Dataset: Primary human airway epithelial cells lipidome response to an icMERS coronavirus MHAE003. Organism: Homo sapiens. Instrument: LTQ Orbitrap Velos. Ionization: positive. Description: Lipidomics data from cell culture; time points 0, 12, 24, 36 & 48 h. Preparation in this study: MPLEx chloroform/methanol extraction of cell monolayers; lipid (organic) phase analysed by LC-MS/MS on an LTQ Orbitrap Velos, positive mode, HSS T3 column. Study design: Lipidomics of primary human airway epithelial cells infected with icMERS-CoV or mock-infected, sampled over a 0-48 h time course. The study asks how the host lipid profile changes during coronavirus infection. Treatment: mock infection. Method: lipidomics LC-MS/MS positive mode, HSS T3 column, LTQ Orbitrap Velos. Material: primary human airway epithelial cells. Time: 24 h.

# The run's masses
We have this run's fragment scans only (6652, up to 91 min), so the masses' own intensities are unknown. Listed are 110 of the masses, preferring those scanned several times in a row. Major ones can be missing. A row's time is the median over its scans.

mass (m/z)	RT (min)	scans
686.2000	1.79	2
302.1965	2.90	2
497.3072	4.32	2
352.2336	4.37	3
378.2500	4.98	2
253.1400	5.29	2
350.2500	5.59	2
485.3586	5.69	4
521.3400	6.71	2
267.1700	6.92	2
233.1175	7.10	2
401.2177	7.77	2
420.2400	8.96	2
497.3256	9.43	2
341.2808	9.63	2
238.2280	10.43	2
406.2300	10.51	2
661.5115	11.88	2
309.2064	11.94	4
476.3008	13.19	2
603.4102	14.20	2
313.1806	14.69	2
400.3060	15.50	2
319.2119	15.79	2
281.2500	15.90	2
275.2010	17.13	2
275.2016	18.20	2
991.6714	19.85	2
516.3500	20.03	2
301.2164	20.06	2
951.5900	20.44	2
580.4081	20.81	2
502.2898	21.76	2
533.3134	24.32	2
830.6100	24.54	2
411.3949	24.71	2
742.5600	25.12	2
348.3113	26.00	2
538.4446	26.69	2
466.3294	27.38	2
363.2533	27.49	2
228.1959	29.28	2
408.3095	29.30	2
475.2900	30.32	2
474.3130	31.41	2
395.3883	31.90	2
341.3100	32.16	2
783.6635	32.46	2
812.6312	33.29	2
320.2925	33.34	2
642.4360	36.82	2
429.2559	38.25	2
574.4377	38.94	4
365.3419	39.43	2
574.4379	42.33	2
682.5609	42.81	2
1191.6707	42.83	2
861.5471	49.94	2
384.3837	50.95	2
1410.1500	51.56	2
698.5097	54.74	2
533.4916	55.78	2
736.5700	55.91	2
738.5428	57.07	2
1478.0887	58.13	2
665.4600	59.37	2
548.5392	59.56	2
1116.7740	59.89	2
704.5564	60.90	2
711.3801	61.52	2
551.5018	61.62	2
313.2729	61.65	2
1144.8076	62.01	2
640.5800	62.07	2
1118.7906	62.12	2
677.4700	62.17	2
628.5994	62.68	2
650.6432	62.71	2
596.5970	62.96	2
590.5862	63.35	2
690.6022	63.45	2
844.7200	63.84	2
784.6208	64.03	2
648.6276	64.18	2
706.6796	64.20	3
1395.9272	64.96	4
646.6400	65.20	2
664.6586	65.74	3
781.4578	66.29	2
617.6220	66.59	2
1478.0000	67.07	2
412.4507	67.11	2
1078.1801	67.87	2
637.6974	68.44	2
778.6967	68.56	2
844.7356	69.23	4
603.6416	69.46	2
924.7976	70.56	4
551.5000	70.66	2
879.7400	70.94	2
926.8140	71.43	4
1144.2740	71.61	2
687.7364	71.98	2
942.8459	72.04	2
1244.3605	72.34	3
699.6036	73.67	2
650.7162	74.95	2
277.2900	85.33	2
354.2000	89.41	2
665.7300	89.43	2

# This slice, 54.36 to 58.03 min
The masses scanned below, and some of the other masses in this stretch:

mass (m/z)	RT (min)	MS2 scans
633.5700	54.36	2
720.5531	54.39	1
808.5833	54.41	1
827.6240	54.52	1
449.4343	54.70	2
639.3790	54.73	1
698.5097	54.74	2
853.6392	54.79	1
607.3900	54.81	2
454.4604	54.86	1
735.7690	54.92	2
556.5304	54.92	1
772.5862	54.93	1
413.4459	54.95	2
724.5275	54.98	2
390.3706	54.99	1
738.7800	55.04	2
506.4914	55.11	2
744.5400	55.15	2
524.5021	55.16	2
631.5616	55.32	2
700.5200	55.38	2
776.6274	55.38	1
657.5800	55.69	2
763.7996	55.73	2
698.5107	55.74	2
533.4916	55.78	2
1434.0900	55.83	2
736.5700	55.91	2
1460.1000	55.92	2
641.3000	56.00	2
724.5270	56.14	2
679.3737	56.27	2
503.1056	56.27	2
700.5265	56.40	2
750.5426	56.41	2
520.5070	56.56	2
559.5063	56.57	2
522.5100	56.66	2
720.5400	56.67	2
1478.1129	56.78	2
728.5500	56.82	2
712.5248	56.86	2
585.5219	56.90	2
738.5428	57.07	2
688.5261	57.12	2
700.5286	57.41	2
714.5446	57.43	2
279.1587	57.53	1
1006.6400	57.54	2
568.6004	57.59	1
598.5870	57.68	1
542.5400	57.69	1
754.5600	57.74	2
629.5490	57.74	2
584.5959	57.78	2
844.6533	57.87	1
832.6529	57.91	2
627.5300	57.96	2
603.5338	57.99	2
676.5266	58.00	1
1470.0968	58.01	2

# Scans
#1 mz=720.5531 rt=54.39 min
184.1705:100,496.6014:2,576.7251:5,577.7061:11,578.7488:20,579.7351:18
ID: Ion formula C39H79NO8P+; adduct and structure open. Class: Glycerophospholipids.
Annotated peaks: 184.1705 = C11H22NO+

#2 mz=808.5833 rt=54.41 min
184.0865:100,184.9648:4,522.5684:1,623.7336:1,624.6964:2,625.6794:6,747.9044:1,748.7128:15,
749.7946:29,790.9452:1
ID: Ion formula probably C46H83NO8P+.

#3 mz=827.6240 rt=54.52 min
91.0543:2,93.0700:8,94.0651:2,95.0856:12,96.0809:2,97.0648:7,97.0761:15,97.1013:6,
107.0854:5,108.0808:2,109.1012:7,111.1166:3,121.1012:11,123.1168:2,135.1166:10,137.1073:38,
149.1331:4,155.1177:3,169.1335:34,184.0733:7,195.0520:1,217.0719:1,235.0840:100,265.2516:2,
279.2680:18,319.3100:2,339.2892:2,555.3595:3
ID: Ion formula probably C46H88N2O8P+.
Annotated peaks: 93.0700 = C7H9+; 95.0856 = C7H11+; 97.0648 = C6H9O+; 97.0761 = C5H9N2+; 97.1013 = C7H13+; 107.0854 = C8H11+; 109.1012 = C8H13+; 121.1012 = C9H13+; 135.1166 = C10H15+; 137.1073 = C8H13N2+; 169.1335 = C9H17N2O+; 184.0733 = C5H15NO4P+; 235.0840 = C8H16N2O4P+; 279.2680 = C19H35O+

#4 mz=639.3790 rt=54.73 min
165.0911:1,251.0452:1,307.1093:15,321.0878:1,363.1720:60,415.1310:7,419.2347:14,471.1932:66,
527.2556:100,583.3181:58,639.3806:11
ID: Mass differences fit C4H8 to 583.3181. Formula candidates: C38H56O6P+ 0.19.

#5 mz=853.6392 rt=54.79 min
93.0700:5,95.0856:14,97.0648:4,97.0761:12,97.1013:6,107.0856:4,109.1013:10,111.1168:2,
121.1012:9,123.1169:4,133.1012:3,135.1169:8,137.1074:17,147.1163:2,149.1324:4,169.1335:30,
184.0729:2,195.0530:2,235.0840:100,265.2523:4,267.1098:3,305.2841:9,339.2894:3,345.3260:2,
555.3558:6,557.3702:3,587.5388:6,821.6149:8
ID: Fragments with one fitting formula: 137.1074 C8H13N2+, 135.1169 C10H15+, 121.1012 C9H13+, 109.1013 C8H13+, 97.1013 C7H13+, 97.0761 C5H9N2+, 95.0856 C7H11+.

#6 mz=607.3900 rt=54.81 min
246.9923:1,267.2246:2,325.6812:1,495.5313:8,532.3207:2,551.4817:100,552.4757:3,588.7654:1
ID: Ion formula probably C38H56O4P+. This scan alone may not settle the call.

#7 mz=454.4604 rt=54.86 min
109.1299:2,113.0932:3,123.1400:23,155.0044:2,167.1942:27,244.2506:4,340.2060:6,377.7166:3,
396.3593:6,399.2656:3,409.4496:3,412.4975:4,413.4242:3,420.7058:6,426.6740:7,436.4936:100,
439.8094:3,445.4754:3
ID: Ion formula C29H60NO2+; adduct and structure open. This scan alone may not settle the call. Some main peaks are unassigned, so the spectrum may be mixed.

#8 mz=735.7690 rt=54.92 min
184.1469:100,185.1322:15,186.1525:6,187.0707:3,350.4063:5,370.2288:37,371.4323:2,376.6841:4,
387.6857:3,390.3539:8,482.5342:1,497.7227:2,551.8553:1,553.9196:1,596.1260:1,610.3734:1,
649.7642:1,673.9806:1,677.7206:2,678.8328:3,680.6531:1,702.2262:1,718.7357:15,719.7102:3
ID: Formula candidates: C48H99N2O2+ 0.22.

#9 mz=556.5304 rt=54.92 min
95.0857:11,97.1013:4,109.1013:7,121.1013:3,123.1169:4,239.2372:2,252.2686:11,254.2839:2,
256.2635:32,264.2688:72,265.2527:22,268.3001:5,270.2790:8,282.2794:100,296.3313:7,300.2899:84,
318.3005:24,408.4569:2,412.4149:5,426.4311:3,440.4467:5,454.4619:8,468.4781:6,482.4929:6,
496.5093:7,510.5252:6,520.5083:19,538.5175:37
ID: Likely formula C34H69NO4 ([M+H]+, ion C34H70NO4+).
Annotated peaks: 95.0857 = C7H11+; 97.1013 = C7H13+; 109.1013 = C8H13+; 252.2686 = C17H34N+; 256.2635 = C16H34NO+; 264.2688 = C18H34N+; 265.2527 = C18H33O+; 268.3001 = C18H38N+; 270.2790 = C17H36NO+; 282.2794 = C18H36NO+; 296.3313 = C20H42N+; 300.2899 = C18H38NO2+; 318.3005 = C18H40NO3+; 412.4149 = C26H54NO2+; 440.4467 = C28H58NO2+; 454.4619 = C29H60NO2+; 468.4781 = C30H62NO2+; 482.4929 = C31H64NO2+; 496.5093 = C32H66NO2+; 510.5252 = C33H68NO2+; 520.5083 = C34H66NO2+; 538.5175 = C34H68NO3+

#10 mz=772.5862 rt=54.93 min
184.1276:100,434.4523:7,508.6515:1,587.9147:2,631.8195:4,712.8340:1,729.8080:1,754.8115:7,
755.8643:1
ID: Ion formula probably C43H83NO8P+. This scan alone may not settle the call. Some main peaks are unassigned, so the spectrum may be mixed.

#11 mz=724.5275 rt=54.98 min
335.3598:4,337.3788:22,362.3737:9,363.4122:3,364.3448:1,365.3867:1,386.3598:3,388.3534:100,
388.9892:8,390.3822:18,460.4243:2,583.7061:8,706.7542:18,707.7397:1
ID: Ion formula C41H75NO7P+; adduct and structure open. This scan alone may not settle the call.

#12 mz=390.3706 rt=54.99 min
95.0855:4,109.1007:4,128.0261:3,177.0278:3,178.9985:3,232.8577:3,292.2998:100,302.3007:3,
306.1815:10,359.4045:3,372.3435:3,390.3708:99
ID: Formula candidates: C26H48NO+ 0.36.

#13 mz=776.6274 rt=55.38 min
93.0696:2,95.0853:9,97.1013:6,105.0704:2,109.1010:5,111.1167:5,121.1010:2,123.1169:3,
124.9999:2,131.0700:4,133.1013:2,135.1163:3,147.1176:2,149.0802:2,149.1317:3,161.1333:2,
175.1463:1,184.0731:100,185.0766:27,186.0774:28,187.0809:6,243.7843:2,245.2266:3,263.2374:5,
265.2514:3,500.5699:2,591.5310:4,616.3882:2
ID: Fragments with one fitting formula: 97.1013 C7H13+, 95.0853 C7H11+.

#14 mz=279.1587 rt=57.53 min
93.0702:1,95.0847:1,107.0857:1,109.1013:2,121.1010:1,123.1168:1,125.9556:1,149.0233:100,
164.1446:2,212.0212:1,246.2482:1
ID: [M+H]+ of C16H22O4; a weak lead is Dibutyl phthalate, CCCCOC(=O)c1ccccc1C(=O)OCCCC or something close to it. Class: Benzene and substituted derivatives.
Annotated peaks: 149.0233 = C8H5O3+

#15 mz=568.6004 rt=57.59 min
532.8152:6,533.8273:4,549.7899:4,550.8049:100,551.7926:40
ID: Ion formula C37H78NO2+; adduct and structure open. This scan alone may not settle the call.

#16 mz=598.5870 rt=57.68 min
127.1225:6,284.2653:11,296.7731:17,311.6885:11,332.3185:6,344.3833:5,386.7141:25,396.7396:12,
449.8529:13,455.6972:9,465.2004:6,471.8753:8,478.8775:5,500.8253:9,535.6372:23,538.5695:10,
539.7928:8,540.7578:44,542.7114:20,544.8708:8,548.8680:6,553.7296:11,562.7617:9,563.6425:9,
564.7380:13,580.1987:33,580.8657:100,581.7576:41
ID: Mass differences fit C2H4O2 to 538.5695. Fragments with one fitting formula: 127.1225 C7H15N2+.

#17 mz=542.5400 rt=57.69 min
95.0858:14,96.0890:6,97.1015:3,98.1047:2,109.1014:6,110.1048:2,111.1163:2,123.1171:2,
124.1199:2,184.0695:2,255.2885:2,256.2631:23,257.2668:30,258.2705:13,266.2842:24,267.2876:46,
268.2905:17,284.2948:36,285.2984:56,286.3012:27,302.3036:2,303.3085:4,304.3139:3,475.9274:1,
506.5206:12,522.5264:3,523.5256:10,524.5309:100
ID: Mass differences fit H2O to 524.5309, 2 H2O to 506.5206. Fragments with one fitting formula: 109.1014 C8H13+, 95.0858 C7H11+.

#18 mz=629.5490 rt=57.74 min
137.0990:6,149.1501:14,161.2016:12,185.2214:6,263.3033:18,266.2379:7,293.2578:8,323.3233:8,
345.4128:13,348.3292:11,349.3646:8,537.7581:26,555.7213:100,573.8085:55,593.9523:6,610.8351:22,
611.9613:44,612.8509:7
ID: Ion formula C41H73O4+; adduct and structure open. This scan alone may not settle the call.

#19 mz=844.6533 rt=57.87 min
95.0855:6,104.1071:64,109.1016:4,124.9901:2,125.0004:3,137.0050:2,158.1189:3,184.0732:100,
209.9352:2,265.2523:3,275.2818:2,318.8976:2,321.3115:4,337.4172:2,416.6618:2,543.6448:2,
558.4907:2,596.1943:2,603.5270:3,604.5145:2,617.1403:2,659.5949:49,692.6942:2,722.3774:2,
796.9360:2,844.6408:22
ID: Fragments with one fitting formula: 104.1071 C5H14NO+, 95.0855 C7H11+. Commonly read as 104.1071 (choline), though other structures fit.

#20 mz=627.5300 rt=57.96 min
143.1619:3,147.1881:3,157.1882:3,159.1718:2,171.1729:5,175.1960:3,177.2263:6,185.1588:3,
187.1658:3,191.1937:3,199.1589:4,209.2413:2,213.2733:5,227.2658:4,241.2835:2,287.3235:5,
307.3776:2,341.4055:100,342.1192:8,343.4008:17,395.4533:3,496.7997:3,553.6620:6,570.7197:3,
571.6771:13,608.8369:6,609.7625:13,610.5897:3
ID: Ion formula C41H71O4+; adduct and structure open. This scan alone may not settle the call. Some main peaks are unassigned, so the spectrum may be mixed.

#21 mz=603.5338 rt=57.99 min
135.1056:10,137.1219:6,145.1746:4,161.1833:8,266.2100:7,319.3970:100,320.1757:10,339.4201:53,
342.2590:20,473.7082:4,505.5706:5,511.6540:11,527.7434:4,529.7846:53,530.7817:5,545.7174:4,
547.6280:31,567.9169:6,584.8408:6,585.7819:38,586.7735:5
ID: Ion formula C39H71O4+; adduct and structure open. This scan alone may not settle the call.

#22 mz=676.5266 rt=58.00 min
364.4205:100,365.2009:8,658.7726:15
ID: Ion formula probably C37H75NO7P+. Some main peaks are unassigned, so the spectrum may be mixed.

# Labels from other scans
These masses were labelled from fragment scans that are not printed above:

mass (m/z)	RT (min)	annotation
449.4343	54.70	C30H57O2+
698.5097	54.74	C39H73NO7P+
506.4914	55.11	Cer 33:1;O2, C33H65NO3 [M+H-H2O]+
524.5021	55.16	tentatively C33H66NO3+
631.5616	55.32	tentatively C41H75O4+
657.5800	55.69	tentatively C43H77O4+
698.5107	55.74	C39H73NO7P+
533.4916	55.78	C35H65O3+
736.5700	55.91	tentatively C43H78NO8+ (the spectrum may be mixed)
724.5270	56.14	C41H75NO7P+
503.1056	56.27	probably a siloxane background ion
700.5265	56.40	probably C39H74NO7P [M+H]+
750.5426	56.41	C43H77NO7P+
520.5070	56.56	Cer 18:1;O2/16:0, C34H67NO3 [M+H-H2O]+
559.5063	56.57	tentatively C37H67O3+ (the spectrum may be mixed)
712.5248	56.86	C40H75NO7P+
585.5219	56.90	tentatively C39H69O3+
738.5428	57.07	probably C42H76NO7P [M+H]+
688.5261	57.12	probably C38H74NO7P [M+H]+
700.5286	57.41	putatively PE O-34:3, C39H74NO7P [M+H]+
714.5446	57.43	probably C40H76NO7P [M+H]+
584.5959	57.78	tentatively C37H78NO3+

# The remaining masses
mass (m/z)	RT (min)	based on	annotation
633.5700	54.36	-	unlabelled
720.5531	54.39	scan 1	C39H79NO8P+
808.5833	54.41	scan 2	tentatively C46H83NO8P+
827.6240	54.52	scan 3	tentatively C46H88N2O8P+
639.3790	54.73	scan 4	unlabelled
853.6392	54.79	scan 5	unlabelled
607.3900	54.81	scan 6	tentatively C38H56O4P+
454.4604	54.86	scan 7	probably C29H60NO2+ (the spectrum may be mixed)
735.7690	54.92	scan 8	unlabelled
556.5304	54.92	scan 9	probably C34H69NO4 [M+H]+
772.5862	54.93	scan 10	tentatively C43H83NO8P+ (the spectrum may be mixed)
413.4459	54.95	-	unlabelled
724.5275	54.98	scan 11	probably C41H75NO7P+
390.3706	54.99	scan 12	unlabelled
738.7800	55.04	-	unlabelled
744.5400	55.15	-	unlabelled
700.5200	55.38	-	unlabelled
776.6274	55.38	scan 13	unlabelled
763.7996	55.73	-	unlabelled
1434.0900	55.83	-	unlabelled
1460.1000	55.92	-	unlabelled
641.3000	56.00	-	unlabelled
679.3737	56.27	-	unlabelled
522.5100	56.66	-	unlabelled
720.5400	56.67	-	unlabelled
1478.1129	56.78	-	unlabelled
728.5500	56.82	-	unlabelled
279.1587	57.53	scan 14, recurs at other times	tentatively Dibutyl phthalate or an isomer, C16H22O4 [M+H]+, usually a lab contaminant (perhaps background, or a peak's tail)
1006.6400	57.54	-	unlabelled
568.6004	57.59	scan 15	probably C37H78NO2+
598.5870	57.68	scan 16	unlabelled
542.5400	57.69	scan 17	unlabelled
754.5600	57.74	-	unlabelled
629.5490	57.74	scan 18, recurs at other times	probably C41H73O4+ (perhaps background, or a peak's tail)
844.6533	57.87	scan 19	unlabelled
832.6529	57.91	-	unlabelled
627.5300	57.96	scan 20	probably C41H71O4+ (the spectrum may be mixed)
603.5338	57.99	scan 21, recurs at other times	probably C39H71O4+ (perhaps background, or a peak's tail)
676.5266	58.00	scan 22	tentatively C37H75NO7P+ (the spectrum may be mixed)
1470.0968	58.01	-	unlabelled